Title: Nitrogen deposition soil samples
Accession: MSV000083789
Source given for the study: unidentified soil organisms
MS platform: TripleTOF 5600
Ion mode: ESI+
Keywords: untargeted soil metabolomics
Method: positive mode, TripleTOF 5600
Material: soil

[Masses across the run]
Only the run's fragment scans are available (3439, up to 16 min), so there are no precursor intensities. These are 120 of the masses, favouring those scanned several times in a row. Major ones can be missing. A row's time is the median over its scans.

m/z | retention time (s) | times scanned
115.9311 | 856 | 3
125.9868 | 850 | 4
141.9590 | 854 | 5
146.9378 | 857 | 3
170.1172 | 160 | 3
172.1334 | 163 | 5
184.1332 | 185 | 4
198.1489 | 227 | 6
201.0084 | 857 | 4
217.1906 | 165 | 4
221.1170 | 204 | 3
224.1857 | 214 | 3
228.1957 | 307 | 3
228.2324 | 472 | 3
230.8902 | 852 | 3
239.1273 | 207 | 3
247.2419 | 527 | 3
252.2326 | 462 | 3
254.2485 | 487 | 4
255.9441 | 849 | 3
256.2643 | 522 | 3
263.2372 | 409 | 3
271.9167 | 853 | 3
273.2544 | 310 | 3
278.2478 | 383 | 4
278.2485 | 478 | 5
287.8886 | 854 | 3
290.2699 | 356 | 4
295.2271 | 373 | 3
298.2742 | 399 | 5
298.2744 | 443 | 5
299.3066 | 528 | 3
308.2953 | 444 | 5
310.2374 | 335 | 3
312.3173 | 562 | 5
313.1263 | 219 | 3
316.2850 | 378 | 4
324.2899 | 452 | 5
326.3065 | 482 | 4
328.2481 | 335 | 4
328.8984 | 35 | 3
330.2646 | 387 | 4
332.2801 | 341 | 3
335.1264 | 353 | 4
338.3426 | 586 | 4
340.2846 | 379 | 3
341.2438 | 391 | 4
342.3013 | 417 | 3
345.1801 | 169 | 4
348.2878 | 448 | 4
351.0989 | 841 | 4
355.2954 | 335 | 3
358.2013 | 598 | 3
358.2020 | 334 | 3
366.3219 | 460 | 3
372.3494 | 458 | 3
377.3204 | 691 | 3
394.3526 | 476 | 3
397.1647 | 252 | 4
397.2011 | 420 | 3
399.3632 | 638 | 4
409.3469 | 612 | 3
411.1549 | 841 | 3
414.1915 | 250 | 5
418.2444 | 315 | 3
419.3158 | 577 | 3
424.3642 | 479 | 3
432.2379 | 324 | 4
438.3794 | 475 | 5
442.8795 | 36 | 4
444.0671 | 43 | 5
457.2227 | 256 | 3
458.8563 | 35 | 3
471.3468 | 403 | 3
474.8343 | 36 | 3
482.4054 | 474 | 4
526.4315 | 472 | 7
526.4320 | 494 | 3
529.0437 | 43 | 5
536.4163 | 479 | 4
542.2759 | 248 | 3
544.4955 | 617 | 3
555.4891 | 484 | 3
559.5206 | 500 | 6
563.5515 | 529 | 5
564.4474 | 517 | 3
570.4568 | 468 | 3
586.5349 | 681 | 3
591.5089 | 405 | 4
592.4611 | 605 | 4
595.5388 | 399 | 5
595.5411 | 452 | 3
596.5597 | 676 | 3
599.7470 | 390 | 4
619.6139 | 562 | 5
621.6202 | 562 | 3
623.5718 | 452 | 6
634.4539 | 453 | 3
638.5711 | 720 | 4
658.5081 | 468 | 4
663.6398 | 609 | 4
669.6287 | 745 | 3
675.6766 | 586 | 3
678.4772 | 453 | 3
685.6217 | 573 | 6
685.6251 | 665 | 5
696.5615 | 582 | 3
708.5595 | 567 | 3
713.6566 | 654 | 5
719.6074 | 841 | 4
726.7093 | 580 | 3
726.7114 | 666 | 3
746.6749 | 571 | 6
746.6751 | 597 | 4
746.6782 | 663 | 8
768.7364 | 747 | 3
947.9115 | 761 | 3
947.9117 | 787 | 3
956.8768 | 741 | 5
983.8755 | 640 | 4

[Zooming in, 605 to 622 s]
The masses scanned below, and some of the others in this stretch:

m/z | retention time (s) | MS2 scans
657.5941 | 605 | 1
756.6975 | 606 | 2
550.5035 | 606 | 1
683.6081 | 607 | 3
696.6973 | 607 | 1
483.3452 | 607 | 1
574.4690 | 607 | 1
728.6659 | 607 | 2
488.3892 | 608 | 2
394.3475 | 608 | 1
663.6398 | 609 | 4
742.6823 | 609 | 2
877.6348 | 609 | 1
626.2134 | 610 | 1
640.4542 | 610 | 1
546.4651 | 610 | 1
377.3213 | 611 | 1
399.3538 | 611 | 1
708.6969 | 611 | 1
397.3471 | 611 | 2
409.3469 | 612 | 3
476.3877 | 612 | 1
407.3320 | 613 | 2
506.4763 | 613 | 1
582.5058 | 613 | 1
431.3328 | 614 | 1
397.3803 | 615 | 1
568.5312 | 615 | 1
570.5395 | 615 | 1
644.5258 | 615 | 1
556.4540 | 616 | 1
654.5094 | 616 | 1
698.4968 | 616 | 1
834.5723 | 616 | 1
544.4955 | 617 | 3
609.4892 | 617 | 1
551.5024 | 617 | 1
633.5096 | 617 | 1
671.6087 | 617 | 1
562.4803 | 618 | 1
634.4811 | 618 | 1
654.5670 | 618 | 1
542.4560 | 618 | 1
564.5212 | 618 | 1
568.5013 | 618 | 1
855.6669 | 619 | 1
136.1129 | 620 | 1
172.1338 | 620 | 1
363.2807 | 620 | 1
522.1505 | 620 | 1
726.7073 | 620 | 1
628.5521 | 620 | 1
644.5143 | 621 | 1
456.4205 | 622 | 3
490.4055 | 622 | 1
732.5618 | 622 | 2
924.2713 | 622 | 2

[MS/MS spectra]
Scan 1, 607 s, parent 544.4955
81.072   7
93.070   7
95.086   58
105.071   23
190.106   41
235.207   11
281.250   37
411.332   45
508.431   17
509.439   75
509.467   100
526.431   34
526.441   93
Best ion formula, uncertain: C32H66NO5+.

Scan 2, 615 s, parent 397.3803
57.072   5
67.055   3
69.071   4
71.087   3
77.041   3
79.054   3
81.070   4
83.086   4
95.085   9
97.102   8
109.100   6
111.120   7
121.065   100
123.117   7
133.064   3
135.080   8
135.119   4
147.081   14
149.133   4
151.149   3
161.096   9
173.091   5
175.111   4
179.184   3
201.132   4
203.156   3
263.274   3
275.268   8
Low-mass fragments fit 97.102 C7H13+. Formula candidates: C24H49N2O2+ 0.22. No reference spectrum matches.

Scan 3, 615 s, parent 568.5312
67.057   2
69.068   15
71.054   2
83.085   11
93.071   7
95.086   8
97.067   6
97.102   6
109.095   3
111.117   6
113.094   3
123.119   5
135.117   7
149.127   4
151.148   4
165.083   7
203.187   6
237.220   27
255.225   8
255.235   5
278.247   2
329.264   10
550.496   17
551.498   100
Best ion formula, uncertain: C35H70NO4+.

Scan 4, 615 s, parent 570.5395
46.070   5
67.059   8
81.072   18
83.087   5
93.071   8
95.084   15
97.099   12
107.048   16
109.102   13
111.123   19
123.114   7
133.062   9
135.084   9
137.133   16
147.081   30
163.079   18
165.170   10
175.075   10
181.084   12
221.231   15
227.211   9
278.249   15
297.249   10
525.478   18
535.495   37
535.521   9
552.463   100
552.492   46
Mass differences fit C2H7N to 525.478. Low-mass fragments fit 137.133 C10H17+, 109.102 C8H13+, 93.071 C7H9+, 83.087 C6H11+. Formula: undetermined. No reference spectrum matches.

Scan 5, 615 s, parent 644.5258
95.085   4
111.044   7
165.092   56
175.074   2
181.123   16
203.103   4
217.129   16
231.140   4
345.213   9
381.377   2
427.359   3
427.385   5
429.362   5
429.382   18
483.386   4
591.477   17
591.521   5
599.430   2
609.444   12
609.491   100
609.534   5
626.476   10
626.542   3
Likely formula C40H66O5 ([M+NH4]+, ion C40H70NO5+). Likely class: Prenol lipids.
Annotated peaks:
95.085 = C7H11+
111.044 = C6H7O2+
165.092 = C10H13O2+
181.123 = C11H17O2+
483.386 = C32H51O3+ (loss of C8H19NO2)
591.477 = C40H63O3+ (loss of 2 H2O + NH3)
609.491 = C40H65O4+ (loss of H2O + NH3)

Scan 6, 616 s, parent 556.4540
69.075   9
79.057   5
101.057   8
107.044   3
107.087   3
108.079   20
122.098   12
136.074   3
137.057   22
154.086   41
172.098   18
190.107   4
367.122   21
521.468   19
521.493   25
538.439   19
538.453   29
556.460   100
Low-mass fragments fit 122.098 C8H12N+, 107.087 C8H11+. Formula: undetermined. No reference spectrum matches.

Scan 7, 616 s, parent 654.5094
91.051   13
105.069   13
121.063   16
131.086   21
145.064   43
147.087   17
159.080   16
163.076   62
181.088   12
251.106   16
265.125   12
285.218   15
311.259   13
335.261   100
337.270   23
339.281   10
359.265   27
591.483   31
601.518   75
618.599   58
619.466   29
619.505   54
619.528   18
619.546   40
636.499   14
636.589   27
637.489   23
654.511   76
Best ion formula, uncertain: C41H68NO5+.
Annotated peaks:
105.069 = C8H9+
131.086 = C10H11+
145.064 = C10H9O+
159.080 = C11H11O+
163.076 = C10H11O2+
181.088 = C10H13O3+
251.106 = C17H15O2+
265.125 = C18H17O2+
311.259 = C19H35O3+
591.483 = C40H63O3+ (loss of CH5NO2)
636.499 = C41H66NO4+ (loss of H2O)
637.489 = C41H65O5+ (loss of NH3)
654.511 = precursor

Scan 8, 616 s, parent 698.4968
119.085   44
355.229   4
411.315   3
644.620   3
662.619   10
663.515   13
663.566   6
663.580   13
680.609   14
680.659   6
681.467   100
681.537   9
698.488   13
Best ion formula, uncertain: C40H69NNaO7+. Another ion of the same compound would help confirm this.
Annotated peaks:
119.085 = C9H11+
355.229 = C23H31O3+
681.467 = C40H66NaO7+ (loss of NH3)

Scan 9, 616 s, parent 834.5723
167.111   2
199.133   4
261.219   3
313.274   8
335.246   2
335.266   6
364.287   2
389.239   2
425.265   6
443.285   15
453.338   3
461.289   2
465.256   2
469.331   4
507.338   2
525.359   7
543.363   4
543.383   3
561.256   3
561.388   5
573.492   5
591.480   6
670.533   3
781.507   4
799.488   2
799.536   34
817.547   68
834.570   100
Mass differences fit NH3 to 817.547, H2O + NH3 to 799.536. Formula: undetermined. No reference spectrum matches.

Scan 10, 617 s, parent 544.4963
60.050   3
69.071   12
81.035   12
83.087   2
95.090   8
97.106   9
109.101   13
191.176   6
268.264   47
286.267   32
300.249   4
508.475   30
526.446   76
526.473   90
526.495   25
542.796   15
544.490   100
Best ion formula, uncertain: C32H66NO5+. This scan alone may not settle the call.

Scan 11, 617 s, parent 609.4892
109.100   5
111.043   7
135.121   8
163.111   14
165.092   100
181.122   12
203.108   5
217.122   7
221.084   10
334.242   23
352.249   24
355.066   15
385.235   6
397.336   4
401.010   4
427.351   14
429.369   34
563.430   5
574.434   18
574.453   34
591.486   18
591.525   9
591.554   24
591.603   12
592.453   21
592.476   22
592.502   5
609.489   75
Ion formula C40H65O4+; adduct and structure open. This scan alone may not settle the call.

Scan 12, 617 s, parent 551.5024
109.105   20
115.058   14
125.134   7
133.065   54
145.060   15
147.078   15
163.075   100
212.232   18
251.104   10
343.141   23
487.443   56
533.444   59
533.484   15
Best ion formula, uncertain: C35H67O4+. This scan alone may not settle the call.

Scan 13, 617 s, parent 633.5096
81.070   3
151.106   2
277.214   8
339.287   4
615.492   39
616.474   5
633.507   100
Best ion formula, uncertain: C39H69O6+. Another ion of the same compound would help confirm this.

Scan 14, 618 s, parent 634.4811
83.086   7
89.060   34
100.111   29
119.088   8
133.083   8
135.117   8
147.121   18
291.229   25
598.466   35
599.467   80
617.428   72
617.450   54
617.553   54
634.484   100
Low-mass fragments fit 135.117 C10H15+, 100.111 C6H14N+, 89.060 C4H9O2+, 83.086 C6H11+. Formula: undetermined. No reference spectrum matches.

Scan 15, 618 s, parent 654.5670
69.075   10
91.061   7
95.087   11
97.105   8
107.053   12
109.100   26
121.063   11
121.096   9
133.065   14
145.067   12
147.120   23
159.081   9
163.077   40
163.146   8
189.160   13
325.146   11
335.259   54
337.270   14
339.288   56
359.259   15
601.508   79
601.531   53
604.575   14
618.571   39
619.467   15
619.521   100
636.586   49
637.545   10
Best ion formula, uncertain: C39H76NO6+.

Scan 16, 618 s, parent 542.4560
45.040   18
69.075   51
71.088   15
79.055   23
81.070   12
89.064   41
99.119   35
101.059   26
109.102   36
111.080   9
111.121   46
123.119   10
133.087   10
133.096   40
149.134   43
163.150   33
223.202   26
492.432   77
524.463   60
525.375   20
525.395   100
Low-mass fragments fit 163.150 C12H19+, 149.134 C11H17+, 133.096 C5H13N2O2+, 123.119 C9H15+, 109.102 C8H13+, 81.070 C6H9+, 79.055 C6H7+. Formula: undetermined. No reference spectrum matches.

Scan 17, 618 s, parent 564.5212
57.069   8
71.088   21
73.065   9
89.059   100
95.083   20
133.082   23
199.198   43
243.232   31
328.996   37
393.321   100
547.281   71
Low-mass fragments fit 89.059 C4H9O2+, 57.069 C4H9+. Formula: undetermined. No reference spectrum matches.

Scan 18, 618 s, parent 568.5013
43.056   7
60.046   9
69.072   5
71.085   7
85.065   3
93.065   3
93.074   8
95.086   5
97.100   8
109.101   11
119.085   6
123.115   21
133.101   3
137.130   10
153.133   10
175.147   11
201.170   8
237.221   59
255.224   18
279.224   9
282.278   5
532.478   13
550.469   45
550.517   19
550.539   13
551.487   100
Mass differences fit 2 H2O to 532.478. Low-mass fragments fit 97.100 C7H13+, 95.086 C7H11+, 71.085 C5H11+. Formula: undetermined. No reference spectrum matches.

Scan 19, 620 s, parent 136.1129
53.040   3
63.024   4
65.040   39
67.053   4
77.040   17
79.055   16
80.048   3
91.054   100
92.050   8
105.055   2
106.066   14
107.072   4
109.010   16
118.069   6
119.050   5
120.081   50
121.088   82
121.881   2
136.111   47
Ion formula C9H14N+; adduct and structure open.
Annotated peaks:
63.024 = C5H3+ (loss of C4H11N)
65.040 = C5H5+ (loss of C4H9N)
77.040 = C6H5+ (loss of C3H9N)
79.055 = C6H7+ (loss of C3H7N)
91.054 = C7H7+ (loss of C2H7N)
92.050 = C6H6N+ (loss of C3H8)
106.066 = C7H8N+ (loss of C2H6)
120.081 = C8H10N+ (loss of CH4)
136.111 = precursor

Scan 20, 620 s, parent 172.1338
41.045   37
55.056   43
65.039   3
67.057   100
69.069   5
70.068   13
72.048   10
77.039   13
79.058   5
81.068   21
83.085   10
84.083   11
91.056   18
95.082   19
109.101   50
Low-mass fragments fit 83.085 C6H11+. Formula: undetermined. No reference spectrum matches.

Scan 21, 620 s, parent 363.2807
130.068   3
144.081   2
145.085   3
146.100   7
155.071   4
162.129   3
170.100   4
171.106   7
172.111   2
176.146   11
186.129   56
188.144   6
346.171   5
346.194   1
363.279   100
Tentatively Bis(2,6-diisopropylphenyl)carbodiimide, CC(C)c1cccc(C(C)C)c1N=C=Nc1c(C(C)C)cccc1C(C)C (C25H34N2, [M+H]+).
Annotated peaks:
162.129 = C11H16N+
186.129 = C13H16N+ (loss of C12H19N)
188.144 = C13H18N+ (loss of C12H17N)
363.279 = precursor
Ranked candidates for C25H34N2 [M+H]+:
Bis(2,6-diisopropylphenyl)carbodiimide, CC(C)c1cccc(C(C)C)c1N=C=Nc1c(C(C)C)cccc1C(C)C: 54%
N,N'-bis[2,3-di(propan-2-yl)phenyl]methanediimine, CC(C)c1cccc(N=C=Nc2cccc(C(C)C)c2C(C)C)c1C(C)C: 4%
CC(C)c1ccc(N=C=Nc2c(C(C)C)cccc2C(C)C)c(C(C)C)c1: 4%
not listed: 38%

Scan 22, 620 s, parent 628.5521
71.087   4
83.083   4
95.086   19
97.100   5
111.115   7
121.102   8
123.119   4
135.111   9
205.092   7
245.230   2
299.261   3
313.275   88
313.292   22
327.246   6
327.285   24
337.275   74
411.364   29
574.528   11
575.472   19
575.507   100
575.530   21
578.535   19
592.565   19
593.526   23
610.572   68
Ion formula C37H74NO6+; adduct and structure open.
Annotated peaks:
95.086 = C7H11+
97.100 = C7H13+
121.102 = C9H13+
313.275 = C19H37O3+
313.292 = C23H37+
337.275 = C21H37O3+
575.507 = C37H67O4+ (loss of 2 H2O + NH3)
575.530 = C34H71O6+ (loss of C3H3N)

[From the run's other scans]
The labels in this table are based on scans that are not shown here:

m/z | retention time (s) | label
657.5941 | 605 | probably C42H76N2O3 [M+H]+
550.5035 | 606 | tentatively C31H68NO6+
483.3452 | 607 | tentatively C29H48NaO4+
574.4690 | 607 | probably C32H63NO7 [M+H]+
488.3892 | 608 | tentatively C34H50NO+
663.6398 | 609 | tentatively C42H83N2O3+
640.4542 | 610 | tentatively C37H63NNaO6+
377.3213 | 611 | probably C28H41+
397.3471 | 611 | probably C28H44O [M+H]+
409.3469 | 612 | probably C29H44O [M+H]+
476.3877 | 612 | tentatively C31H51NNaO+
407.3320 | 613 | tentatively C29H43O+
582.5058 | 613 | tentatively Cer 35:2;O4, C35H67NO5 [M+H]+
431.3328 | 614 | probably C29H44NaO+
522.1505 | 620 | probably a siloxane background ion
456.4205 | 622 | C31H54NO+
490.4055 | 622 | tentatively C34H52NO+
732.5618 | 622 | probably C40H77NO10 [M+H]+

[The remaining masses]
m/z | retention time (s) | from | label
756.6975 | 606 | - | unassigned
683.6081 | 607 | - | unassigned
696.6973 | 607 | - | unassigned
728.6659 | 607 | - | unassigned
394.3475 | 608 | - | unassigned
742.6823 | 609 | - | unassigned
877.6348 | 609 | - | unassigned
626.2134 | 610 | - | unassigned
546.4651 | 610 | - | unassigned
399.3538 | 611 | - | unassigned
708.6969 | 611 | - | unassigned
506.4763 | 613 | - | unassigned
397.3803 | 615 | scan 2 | unassigned
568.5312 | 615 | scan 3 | tentatively C35H70NO4+
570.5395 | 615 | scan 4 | unassigned
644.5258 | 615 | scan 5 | probably C40H66O5 [M+NH4]+
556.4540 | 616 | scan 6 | unassigned
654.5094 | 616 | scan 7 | tentatively C41H68NO5+
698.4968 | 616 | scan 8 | tentatively C40H69NNaO7+
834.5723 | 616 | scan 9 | unassigned
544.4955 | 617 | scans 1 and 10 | tentatively C32H66NO5+
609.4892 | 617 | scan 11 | probably C40H65O4+
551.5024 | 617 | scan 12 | tentatively C35H67O4+
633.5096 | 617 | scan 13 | tentatively C39H69O6+
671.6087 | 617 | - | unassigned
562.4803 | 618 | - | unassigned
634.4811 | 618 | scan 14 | unassigned
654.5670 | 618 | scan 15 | tentatively C39H76NO6+
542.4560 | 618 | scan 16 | unassigned
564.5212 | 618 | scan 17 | unassigned
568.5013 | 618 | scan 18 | unassigned
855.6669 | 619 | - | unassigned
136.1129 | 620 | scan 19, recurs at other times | C9H14N+ (perhaps background, or a peak's tail)
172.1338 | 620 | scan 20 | unassigned
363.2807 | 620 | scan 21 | tentatively Bis(2,6-diisopropylphenyl)carbodiimide, C25H34N2 [M+H]+, usually a lab contaminant
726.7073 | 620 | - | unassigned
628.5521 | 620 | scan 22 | C37H74NO6+
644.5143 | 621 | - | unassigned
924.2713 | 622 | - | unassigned